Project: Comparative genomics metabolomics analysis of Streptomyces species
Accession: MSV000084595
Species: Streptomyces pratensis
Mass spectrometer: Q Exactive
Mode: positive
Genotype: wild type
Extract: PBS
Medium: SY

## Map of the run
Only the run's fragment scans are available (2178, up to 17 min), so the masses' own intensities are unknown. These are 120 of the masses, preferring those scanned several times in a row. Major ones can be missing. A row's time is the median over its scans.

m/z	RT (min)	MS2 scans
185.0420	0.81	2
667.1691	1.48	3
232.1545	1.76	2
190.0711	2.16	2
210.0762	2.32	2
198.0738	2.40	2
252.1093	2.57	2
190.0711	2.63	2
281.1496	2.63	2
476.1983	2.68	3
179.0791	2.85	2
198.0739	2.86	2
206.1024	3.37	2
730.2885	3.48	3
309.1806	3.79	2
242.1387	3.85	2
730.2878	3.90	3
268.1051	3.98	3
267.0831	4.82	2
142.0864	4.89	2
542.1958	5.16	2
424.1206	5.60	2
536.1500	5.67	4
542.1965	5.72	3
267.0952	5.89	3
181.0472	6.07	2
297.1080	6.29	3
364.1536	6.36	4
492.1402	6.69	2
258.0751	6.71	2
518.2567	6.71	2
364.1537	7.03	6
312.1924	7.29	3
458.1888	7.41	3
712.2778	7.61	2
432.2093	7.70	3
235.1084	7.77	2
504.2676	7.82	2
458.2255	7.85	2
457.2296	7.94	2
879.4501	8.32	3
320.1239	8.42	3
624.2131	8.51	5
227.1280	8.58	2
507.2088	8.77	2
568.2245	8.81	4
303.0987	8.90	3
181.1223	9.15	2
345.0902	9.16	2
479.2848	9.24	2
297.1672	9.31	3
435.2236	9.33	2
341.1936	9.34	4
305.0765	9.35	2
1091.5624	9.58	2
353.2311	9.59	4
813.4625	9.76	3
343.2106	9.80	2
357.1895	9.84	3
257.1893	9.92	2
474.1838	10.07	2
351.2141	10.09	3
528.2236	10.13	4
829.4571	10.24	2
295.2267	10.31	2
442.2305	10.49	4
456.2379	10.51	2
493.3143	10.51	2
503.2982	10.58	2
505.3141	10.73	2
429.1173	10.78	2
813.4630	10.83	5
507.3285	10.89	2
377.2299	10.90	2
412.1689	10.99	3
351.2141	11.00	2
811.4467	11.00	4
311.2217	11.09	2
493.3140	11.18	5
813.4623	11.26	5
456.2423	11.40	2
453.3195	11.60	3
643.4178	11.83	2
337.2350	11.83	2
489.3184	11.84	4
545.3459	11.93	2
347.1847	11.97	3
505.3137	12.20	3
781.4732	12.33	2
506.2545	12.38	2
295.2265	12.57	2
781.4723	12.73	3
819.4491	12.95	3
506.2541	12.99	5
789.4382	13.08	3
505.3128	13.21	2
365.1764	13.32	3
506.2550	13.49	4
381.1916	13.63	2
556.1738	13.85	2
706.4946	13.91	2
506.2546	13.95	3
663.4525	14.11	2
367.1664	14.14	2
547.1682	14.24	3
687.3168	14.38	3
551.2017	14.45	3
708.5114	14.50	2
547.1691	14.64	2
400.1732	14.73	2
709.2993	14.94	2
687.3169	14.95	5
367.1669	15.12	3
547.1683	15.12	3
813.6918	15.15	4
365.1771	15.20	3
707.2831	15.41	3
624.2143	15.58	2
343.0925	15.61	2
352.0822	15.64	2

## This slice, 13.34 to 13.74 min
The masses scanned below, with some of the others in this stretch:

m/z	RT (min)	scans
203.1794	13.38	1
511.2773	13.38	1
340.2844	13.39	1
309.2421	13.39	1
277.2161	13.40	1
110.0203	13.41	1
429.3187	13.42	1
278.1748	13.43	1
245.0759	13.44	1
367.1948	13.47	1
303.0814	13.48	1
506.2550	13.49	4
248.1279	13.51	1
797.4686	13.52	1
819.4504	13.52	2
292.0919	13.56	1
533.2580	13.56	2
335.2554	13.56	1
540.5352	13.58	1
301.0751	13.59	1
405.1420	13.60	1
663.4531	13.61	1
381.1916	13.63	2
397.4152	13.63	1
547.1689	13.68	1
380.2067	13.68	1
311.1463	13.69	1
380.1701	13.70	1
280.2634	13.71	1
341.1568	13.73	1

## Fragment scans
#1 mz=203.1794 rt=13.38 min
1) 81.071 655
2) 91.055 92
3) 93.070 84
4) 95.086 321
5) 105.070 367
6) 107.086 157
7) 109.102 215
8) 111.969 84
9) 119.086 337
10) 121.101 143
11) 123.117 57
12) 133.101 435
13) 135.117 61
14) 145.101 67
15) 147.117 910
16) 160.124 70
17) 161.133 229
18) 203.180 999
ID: The ion is C15H23+. (p = 1.00).
Peak assignments:
- 203.180 C15H23+ precursor
- 161.133 C12H17+
- 147.117 C11H15+
- 145.101 C11H13+
- 135.117 C10H15+
- 133.101 C10H13+
- 123.117 C9H15+
- 121.101 C9H13+
- 119.086 C9H11+
- 109.102 C8H13+
- 107.086 C8H11+
- 105.070 C8H9+
- 95.086 C7H11+
- 93.070 C7H9+
- 91.055 C7H7+
- 81.071 C6H9+

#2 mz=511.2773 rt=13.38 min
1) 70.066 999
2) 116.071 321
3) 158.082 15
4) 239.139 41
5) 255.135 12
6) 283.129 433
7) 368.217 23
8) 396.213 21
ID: C24H39N4O8+; most likely C24H38N4O8 as [M+H]+. No structure assigned. A better scan would help confirm this. (p = 0.83).
Peak assignments:
- 283.129 C13H19N2O5+
- 239.139 C12H19N2O3+
- 116.071 C5H10NO2+
- 70.066 C4H8N+

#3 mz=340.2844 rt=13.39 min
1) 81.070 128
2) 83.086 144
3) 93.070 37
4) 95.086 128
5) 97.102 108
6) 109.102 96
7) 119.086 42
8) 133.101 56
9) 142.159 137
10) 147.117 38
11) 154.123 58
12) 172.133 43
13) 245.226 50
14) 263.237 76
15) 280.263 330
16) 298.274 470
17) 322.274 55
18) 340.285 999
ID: The ion is C20H38NO3+. (p = 1.00).
Peak assignments:
- 340.285 C20H38NO3+ precursor
- 322.274 C20H36NO2+
- 298.274 C18H36NO2+
- 280.263 C18H34NO+
- 263.237 C18H31O+
- 245.226 C18H29+
- 172.133 C9H18NO2+
- 154.123 C9H16NO+
- 147.117 C11H15+
- 142.159 C9H20N+
- 133.101 C10H13+
- 119.086 C9H11+
- 109.102 C8H13+
- 97.102 C7H13+
- 95.086 C7H11+
- 93.070 C7H9+
- 83.086 C6H11+
- 81.070 C6H9+

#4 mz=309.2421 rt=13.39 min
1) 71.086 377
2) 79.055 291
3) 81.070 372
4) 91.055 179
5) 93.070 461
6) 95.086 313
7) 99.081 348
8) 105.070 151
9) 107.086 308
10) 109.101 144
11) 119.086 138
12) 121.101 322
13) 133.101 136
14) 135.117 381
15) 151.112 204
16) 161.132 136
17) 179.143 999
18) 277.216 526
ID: Tentatively the lipid FA 18:3;O methyl ester (C19H32O3, [M+H]+). (p = 0.65).
Peak assignments:
- 277.216 C18H29O2+
- 179.143 C12H19O+
- 161.132 C12H17+
- 151.112 C10H15O+
- 135.117 C10H15+
- 133.101 C10H13+
- 121.101 C9H13+
- 119.086 C9H11+
- 109.101 C8H13+
- 107.086 C8H11+
- 105.070 C8H9+
- 99.081 C6H11O+
- 95.086 C7H11+
- 93.070 C7H9+
- 91.055 C7H7+
- 81.070 C6H9+
- 79.055 C6H7+
- 71.086 C5H11+

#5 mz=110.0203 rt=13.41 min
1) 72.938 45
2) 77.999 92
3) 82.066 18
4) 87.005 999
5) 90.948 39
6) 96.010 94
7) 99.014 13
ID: Likely inorganic or metal-containing ion. A better scan would help confirm this. (p = 0.90)

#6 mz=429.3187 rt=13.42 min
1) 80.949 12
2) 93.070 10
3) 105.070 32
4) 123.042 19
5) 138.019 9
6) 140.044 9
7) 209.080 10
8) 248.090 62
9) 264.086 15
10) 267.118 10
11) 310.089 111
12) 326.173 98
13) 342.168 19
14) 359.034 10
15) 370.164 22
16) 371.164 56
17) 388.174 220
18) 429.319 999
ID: The ion is C22H46NaO6+. Another ion of the same compound would help confirm this.

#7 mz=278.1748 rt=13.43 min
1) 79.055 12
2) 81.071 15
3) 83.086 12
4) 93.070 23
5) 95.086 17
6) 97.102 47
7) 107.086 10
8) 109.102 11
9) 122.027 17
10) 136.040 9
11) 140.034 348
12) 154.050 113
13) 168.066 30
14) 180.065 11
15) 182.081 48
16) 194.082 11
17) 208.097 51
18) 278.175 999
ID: C16H24NO3+; most likely C16H23NO3 as [M+H]+. No structure assigned. (p = 0.88).
Ranked candidates for C16H23NO3 [M+H]+:
- 0.17 Cordypyridone B, C=CC1(C)CC(C)CC(C)C1c1c(O)ccn(O)c1=O
- 0.16 CC1CC(C)C2c3c(ccn(O)c3=O)OC(C)C2(C)C1
- 0.12 C=CCC1CC(C)CC(C)C1c1c(O)ccn(O)c1=O
- 0.10 Hypocrellutin A, CC1CC(C)C2c3c(ccn(O)c3=O)OC(C)(C1)C2C
- 0.45 something else
Peak assignments:
- 278.175 C16H24NO3+ precursor
- 208.097 C11H14NO3+
- 182.081 C9H12NO3+
- 168.066 C8H10NO3+
- 154.050 C7H8NO3+
- 140.034 C6H6NO3+
- 97.102 C7H13+
- 95.086 C7H11+
- 93.070 C7H9+
- 81.071 C6H9+

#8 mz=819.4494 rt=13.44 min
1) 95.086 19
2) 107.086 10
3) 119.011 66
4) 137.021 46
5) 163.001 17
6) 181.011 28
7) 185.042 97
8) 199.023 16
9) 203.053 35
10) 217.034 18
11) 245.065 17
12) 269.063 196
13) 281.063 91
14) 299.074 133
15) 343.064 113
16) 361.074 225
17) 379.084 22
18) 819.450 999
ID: C42H68NaO14+; most likely C42H68O14 as [M+Na]+. No structure assigned. (p = 0.98). Likely class: Prenol lipids.
Ranked candidates for C42H68O14 [M+Na]+:
- 0.47 Soyasaponin III, CC1(C)CC(O)C2(C)CCC3(C)C(=CCC4C5(C)CCC(OC6OC(C(=O)O)C(O)C(O)C6OC6OC(CO)C(O)C(O)C6O)C(C)(CO)C5CCC43C)C2C1
- 0.05 CC1(C)CCC2(CO)C(O)CC3(C)C(=CCC4C5(C)CCC(OC6OC(C(=O)O)C(O)C(O)C6OC6OC(CO)C(O)C(O)C6O)C(C)(C)C5CCC43C)C2C1
- 0.04 CC1(C)CCC2(C(=O)O)CCC3(C)C(CCC4C5(C)CCCC(C)(OC6OC(C(=O)O)C(O)C(O)C6OC6OC(CO)C(O)C(O)C6O)C5CCC43C)C2(C)C1
- 0.44 something else
Peak assignments:
- 819.450 C42H68NaO14+ precursor
- 361.074 C12H18NaO11+
- 343.064 C12H16NaO10+
- 299.074 C11H16NaO8+
- 281.063 C11H14NaO7+
- 269.063 C10H14NaO7+
- 203.053 C6H12NaO6+
- 199.023 C6H8NaO6+
- 185.042 C6H10NaO5+
- 181.011 C6H6NaO5+
- 163.001 C6H4NaO4+
- 137.021 C5H6NaO3+
- 119.011 C5H4NaO2+
- 107.086 C8H11+
- 95.086 C7H11+

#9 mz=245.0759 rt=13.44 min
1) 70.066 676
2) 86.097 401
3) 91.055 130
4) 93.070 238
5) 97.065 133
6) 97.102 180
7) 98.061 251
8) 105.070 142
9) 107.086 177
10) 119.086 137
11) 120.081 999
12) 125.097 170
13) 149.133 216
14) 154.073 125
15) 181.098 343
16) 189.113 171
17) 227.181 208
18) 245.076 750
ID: Fragments with one fitting formula: 120.081 C8H10N+, 119.086 C9H11+, 105.070 C8H9+, 98.061 C5H8NO+, 93.070 C7H9+, 91.055 C7H7+, 86.097 C5H12N+.

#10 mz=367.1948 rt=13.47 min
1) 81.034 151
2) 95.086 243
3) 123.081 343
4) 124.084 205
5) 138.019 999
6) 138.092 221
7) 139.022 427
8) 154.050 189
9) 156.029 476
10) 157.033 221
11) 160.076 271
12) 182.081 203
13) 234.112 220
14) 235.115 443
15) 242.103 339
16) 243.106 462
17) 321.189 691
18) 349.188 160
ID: Mass differences fit CH2O2 to 321.189. Fragments with one fitting formula: 154.050 C7H8NO3+, 138.092 C8H12NO+, 123.081 C8H11O+, 95.086 C7H11+, 81.034 C5H5O+.

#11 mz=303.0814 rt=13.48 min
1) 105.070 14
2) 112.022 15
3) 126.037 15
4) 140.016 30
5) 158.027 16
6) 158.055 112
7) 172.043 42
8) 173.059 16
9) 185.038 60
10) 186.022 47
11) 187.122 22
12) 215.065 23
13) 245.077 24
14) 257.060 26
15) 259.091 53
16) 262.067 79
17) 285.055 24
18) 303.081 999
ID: Mass differences fit CO2 to 259.091. Fragments with one fitting formula: 105.070 C8H9+.

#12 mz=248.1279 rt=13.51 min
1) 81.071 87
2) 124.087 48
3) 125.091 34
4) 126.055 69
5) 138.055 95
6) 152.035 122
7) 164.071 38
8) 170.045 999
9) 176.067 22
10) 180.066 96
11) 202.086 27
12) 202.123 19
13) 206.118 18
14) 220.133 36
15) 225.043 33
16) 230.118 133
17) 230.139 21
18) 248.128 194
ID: The ion is C14H18NO3+. Much of the strong signal is not assigned to this ion.

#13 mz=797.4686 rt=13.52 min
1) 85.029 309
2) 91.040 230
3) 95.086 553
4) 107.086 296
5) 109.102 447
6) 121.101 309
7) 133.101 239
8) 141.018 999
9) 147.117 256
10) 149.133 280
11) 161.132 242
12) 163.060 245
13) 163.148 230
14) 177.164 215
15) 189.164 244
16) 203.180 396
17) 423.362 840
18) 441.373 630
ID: Elutes with scan 8, and the two masses fit one molecule, C42H68O14, as [M+Na]+ there and [M+H]+ here. Tentatively Soyasaponin III, CC1(C)CC(O)C2(C)CCC3(C)C(=CCC4C5(C)CCC(OC6OC(C(=O)O)C(O)C(O)C6OC6OC(CO)C(O)C(O)C6O)C(C)(CO)C5CCC43C)C2C1 or a related isomer (C42H68O14, [M+H]+). (p = 0.52).
Ranked candidates for C42H68O14 [M+H]+:
- 0.29 Soyasaponin III, CC1(C)CC(O)C2(C)CCC3(C)C(=CCC4C5(C)CCC(OC6OC(C(=O)O)C(O)C(O)C6OC6OC(CO)C(O)C(O)C6O)C(C)(CO)C5CCC43C)C2C1
- 0.71 something else
Peak assignments:
- 441.373 C30H49O2+
- 423.362 C30H47O+
- 203.180 C15H23+
- 189.164 C14H21+
- 177.164 C13H21+
- 163.148 C12H19+
- 163.060 C6H11O5+
- 161.132 C12H17+
- 149.133 C11H17+
- 147.117 C11H15+
- 141.018 C6H5O4+
- 133.101 C10H13+
- 121.101 C9H13+
- 109.102 C8H13+
- 107.086 C8H11+
- 95.086 C7H11+
- 91.040 C3H7O3+
- 85.029 C4H5O2+

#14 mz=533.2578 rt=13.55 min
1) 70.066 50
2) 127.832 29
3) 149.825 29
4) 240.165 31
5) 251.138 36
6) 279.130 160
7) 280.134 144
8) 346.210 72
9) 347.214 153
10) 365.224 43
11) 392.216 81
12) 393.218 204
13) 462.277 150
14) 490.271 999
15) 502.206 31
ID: Tentative composition C24H38N4NaO8+. Another ion of the same compound would help confirm this. Much of the strong signal is not assigned to this ion.

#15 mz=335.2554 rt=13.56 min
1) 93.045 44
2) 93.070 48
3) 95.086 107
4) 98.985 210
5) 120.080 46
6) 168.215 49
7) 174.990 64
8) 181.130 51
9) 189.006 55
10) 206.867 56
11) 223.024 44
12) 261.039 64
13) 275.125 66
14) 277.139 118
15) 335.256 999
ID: Fragments with one fitting formula: 95.086 C7H11+, 93.070 C7H9+, 93.045 C5H5N2+.

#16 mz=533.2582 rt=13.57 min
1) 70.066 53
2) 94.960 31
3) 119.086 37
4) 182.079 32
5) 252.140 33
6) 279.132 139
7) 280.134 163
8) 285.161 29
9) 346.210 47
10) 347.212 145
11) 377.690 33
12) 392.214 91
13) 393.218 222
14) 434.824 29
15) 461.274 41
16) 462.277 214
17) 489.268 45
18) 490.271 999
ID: Tentative composition C24H38N4NaO8+. Another ion of the same compound would help confirm this. Much of the strong signal is not assigned to this ion.

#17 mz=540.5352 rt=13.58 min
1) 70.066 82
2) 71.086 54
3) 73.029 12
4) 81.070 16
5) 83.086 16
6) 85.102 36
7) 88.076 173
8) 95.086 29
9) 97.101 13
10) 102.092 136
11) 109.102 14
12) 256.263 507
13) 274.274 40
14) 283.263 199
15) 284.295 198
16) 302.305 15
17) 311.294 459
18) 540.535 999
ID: The ion is C34H70NO3+. (p = 0.99).
Peak assignments:
- 540.535 C34H70NO3+ precursor
- 311.294 C20H39O2+
- 284.295 C18H38NO+
- 283.263 C18H35O2+
- 274.274 C16H36NO2+
- 256.263 C16H34NO+
- 102.092 C5H12NO+
- 95.086 C7H11+
- 88.076 C4H10NO+
- 85.102 C6H13+
- 71.086 C5H11+
- 70.066 C4H8N+

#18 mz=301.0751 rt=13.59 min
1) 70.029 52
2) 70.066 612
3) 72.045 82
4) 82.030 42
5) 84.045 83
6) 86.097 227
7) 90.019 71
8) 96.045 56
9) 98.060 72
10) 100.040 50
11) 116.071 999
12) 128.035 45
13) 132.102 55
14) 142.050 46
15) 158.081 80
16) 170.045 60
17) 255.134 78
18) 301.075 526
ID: Tentative composition C14H13N4O2S+. A better scan would help confirm this.

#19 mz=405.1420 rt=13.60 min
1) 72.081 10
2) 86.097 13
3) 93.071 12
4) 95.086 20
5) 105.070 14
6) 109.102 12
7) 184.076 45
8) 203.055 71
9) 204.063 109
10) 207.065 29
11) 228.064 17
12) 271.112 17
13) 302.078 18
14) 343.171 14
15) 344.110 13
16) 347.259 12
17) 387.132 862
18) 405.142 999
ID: C21H22N2NaO5+; most likely C21H22N2O5 as [M+Na]+. No structure assigned. (p = 0.75).
Peak assignments:
- 405.142 C21H22N2NaO5+ precursor
- 387.132 C21H20N2NaO4+
- 204.063 C9H11NNaO3+
- 184.076 C12H10NO+

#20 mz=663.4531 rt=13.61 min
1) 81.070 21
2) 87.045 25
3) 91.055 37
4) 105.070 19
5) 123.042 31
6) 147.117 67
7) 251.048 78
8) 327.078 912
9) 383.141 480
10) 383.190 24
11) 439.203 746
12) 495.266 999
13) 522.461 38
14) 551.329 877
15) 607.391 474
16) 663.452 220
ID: Mass differences fit C4H8 to 607.391. Formula candidates: C42H64O4P+, score 0.62. The first would be C42H63O4P as [M+H]+. Assuming C42H64O4P+: fragments: 607.391 C38H56O4P+, 551.329 C34H48O4P+, 495.266 C30H40O4P+, 439.203 C26H32O4P+, 383.141 C22H24O4P+, 327.078 C18H16O4P+, 251.048 C12H12O4P+, 147.117 C11H15+.

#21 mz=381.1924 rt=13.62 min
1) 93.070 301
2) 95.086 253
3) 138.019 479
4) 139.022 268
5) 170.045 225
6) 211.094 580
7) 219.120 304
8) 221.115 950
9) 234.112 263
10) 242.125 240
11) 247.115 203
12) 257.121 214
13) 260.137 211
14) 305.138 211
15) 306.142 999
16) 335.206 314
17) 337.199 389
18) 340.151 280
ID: Fragments with one fitting formula: 95.086 C7H11+, 93.070 C7H9+.

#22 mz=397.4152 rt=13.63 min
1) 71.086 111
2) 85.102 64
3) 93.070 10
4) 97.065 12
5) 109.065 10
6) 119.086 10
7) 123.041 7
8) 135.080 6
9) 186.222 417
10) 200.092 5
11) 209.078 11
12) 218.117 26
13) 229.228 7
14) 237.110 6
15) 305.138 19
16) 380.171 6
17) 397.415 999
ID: C25H53N2O+; most likely C25H52N2O as [M+H]+. No structure assigned. (p = 0.98).
Ranked candidates for C25H52N2O [M+H]+:
- 0.49 1,3-didodecylurea, CCCCCCCCCCCCNC(=O)NCCCCCCCCCCCC
- 0.51 something else
Peak assignments:
- 397.415 C25H53N2O+ precursor
- 186.222 C12H28N+
- 85.102 C6H13+
- 71.086 C5H11+

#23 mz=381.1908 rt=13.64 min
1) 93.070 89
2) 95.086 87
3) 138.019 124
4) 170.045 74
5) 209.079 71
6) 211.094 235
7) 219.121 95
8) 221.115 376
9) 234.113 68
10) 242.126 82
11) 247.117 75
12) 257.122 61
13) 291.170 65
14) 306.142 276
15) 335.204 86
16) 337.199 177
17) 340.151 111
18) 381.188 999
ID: Fragments with one fitting formula: 95.086 C7H11+, 93.070 C7H9+.

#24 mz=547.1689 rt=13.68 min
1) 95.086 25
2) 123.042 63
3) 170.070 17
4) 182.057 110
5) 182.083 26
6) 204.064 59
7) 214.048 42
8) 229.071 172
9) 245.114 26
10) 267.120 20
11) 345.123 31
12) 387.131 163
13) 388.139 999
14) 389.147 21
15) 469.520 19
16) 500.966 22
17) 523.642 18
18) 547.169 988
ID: Formula candidates: C27H28N2NaO9+, score 0.14.

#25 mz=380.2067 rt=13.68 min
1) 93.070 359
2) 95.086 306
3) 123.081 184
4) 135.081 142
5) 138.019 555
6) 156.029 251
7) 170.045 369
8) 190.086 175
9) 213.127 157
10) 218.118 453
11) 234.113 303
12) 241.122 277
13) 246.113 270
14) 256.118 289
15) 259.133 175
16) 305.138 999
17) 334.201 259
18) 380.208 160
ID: [M+H]+ of C20H29NO6; best candidate, uncertain: Homoharzianic acid, CCCC=CC=CC(O)=C1C(=O)C(CC(O)(C(=O)O)C(C)CC)N(C)C1=O. (p = 0.55).
Ranked candidates for C20H29NO6 [M+H]+:
- 0.55 Homoharzianic acid, CCCC=CC=CC(O)=C1C(=O)C(CC(O)(C(=O)O)C(C)CC)N(C)C1=O
- 0.45 something else
Peak assignments:
- 380.208 C20H30NO6+ precursor
- 305.138 C17H21O5+
- 259.133 C16H19O3+
- 256.118 C12H18NO5+
- 246.113 C14H16NO3+
- 234.113 C13H16NO3+
- 218.118 C13H16NO2+
- 213.127 C15H17O+
- 190.086 C11H12NO2+
- 170.045 C7H8NO4+
- 156.029 C6H6NO4+
- 138.019 C6H4NO3+
- 135.081 C9H11O+
- 123.081 C8H11O+
- 95.086 C7H11+
- 93.070 C7H9+

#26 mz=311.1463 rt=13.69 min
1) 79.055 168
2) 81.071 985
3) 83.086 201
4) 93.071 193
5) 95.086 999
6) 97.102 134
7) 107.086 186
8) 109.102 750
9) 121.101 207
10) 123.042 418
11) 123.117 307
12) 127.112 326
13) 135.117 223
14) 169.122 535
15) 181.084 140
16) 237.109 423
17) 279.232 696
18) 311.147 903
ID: C14H24NaO6+; most likely C14H24O6 as [M+Na]+. No structure assigned. (p = 0.72).
Peak assignments:
- 311.147 C14H24NaO6+ precursor
- 237.109 C11H18NaO4+
- 181.084 C8H14NaO3+
- 169.122 C10H17O2+
- 135.117 C10H15+
- 127.112 C8H15O+
- 123.117 C9H15+
- 123.042 C5H8NaO2+
- 121.101 C9H13+
- 109.102 C8H13+
- 107.086 C8H11+
- 97.102 C7H13+
- 95.086 C7H11+
- 93.071 C7H9+
- 83.086 C6H11+
- 81.071 C6H9+
- 79.055 C6H7+

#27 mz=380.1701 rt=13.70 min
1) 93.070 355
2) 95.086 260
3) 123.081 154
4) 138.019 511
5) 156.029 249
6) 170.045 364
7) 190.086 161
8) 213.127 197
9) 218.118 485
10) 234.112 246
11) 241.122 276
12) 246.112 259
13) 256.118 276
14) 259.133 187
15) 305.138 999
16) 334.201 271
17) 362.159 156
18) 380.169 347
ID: C19H26NO7+; most likely C19H25NO7 as [M+H]+. No structure assigned. (p = 0.85).
Peak assignments:
- 380.169 C19H26NO7+ precursor
- 305.138 C17H21O5+
- 259.133 C16H19O3+
- 256.118 C12H18NO5+
- 246.112 C14H16NO3+
- 241.122 C16H17O2+
- 234.112 C13H16NO3+
- 218.118 C13H16NO2+
- 213.127 C15H17O+
- 190.086 C11H12NO2+
- 170.045 C7H8NO4+
- 156.029 C6H6NO4+
- 138.019 C6H4NO3+
- 123.081 C8H11O+
- 95.086 C7H11+
- 93.070 C7H9+

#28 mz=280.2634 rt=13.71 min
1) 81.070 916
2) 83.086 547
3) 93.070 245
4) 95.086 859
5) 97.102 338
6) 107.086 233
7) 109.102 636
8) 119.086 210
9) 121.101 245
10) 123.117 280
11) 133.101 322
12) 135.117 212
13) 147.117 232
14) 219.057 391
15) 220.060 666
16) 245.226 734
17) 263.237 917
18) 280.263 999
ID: The ion is C18H34NO+. (p = 0.99).
Peak assignments:
- 280.263 C18H34NO+ precursor
- 263.237 C18H31O+
- 245.226 C18H29+
- 147.117 C11H15+
- 135.117 C10H15+
- 133.101 C10H13+
- 123.117 C9H15+
- 121.101 C9H13+
- 119.086 C9H11+
- 109.102 C8H13+
- 107.086 C8H11+
- 97.102 C7H13+
- 95.086 C7H11+
- 93.070 C7H9+
- 83.086 C6H11+
- 81.070 C6H9+

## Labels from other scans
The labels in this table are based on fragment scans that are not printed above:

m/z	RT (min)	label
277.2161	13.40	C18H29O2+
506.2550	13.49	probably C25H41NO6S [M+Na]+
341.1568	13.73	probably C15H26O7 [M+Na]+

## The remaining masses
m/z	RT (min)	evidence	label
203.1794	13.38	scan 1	C15H23+
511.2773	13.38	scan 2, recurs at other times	probably C24H38N4O8 [M+H]+ (perhaps background, or a peak's tail)
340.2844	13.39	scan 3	C20H38NO3+
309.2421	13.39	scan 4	tentatively FA 18:3;O methyl ester, C19H32O3 [M+H]+
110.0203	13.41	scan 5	probably an inorganic or metal-containing ion
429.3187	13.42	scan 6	probably C22H46NaO6+
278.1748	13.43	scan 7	probably C16H23NO3 [M+H]+
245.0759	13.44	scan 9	not assigned
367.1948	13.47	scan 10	not assigned
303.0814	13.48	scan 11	not assigned
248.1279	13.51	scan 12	probably C14H18NO3+ (the spectrum may be mixed)
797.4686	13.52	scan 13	tentatively Soyasaponin III or an isomer, C42H68O14 [M+H]+
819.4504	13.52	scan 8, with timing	probably [M+Na]+ of the molecule that gives 797.4686 (tentatively Soyasaponin III or an isomer)
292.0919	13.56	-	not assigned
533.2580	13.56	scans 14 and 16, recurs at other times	tentatively C24H38N4NaO8+ (the spectrum may be mixed) (perhaps background, or a peak's tail)
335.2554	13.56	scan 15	not assigned
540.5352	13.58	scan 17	C34H70NO3+
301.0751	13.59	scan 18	tentatively C14H13N4O2S+
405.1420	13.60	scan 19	probably C21H22N2O5 [M+Na]+
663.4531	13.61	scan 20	not assigned
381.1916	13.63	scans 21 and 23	not assigned
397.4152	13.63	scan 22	probably C25H52N2O [M+H]+
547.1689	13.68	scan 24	not assigned
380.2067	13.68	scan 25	tentatively Homoharzianic acid, C20H29NO6 [M+H]+
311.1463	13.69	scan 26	probably C14H24O6 [M+Na]+
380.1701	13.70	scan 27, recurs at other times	probably C19H25NO7 [M+H]+ (perhaps background, or a peak's tail)
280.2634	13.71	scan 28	C18H34NO+

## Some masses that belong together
- At 13.52 min, 2 masses probably come from one molecule, tentatively Soyasaponin III or an isomer (C42H68O14): 797.4686 [M+H]+ and 819.4504 [M+Na]+.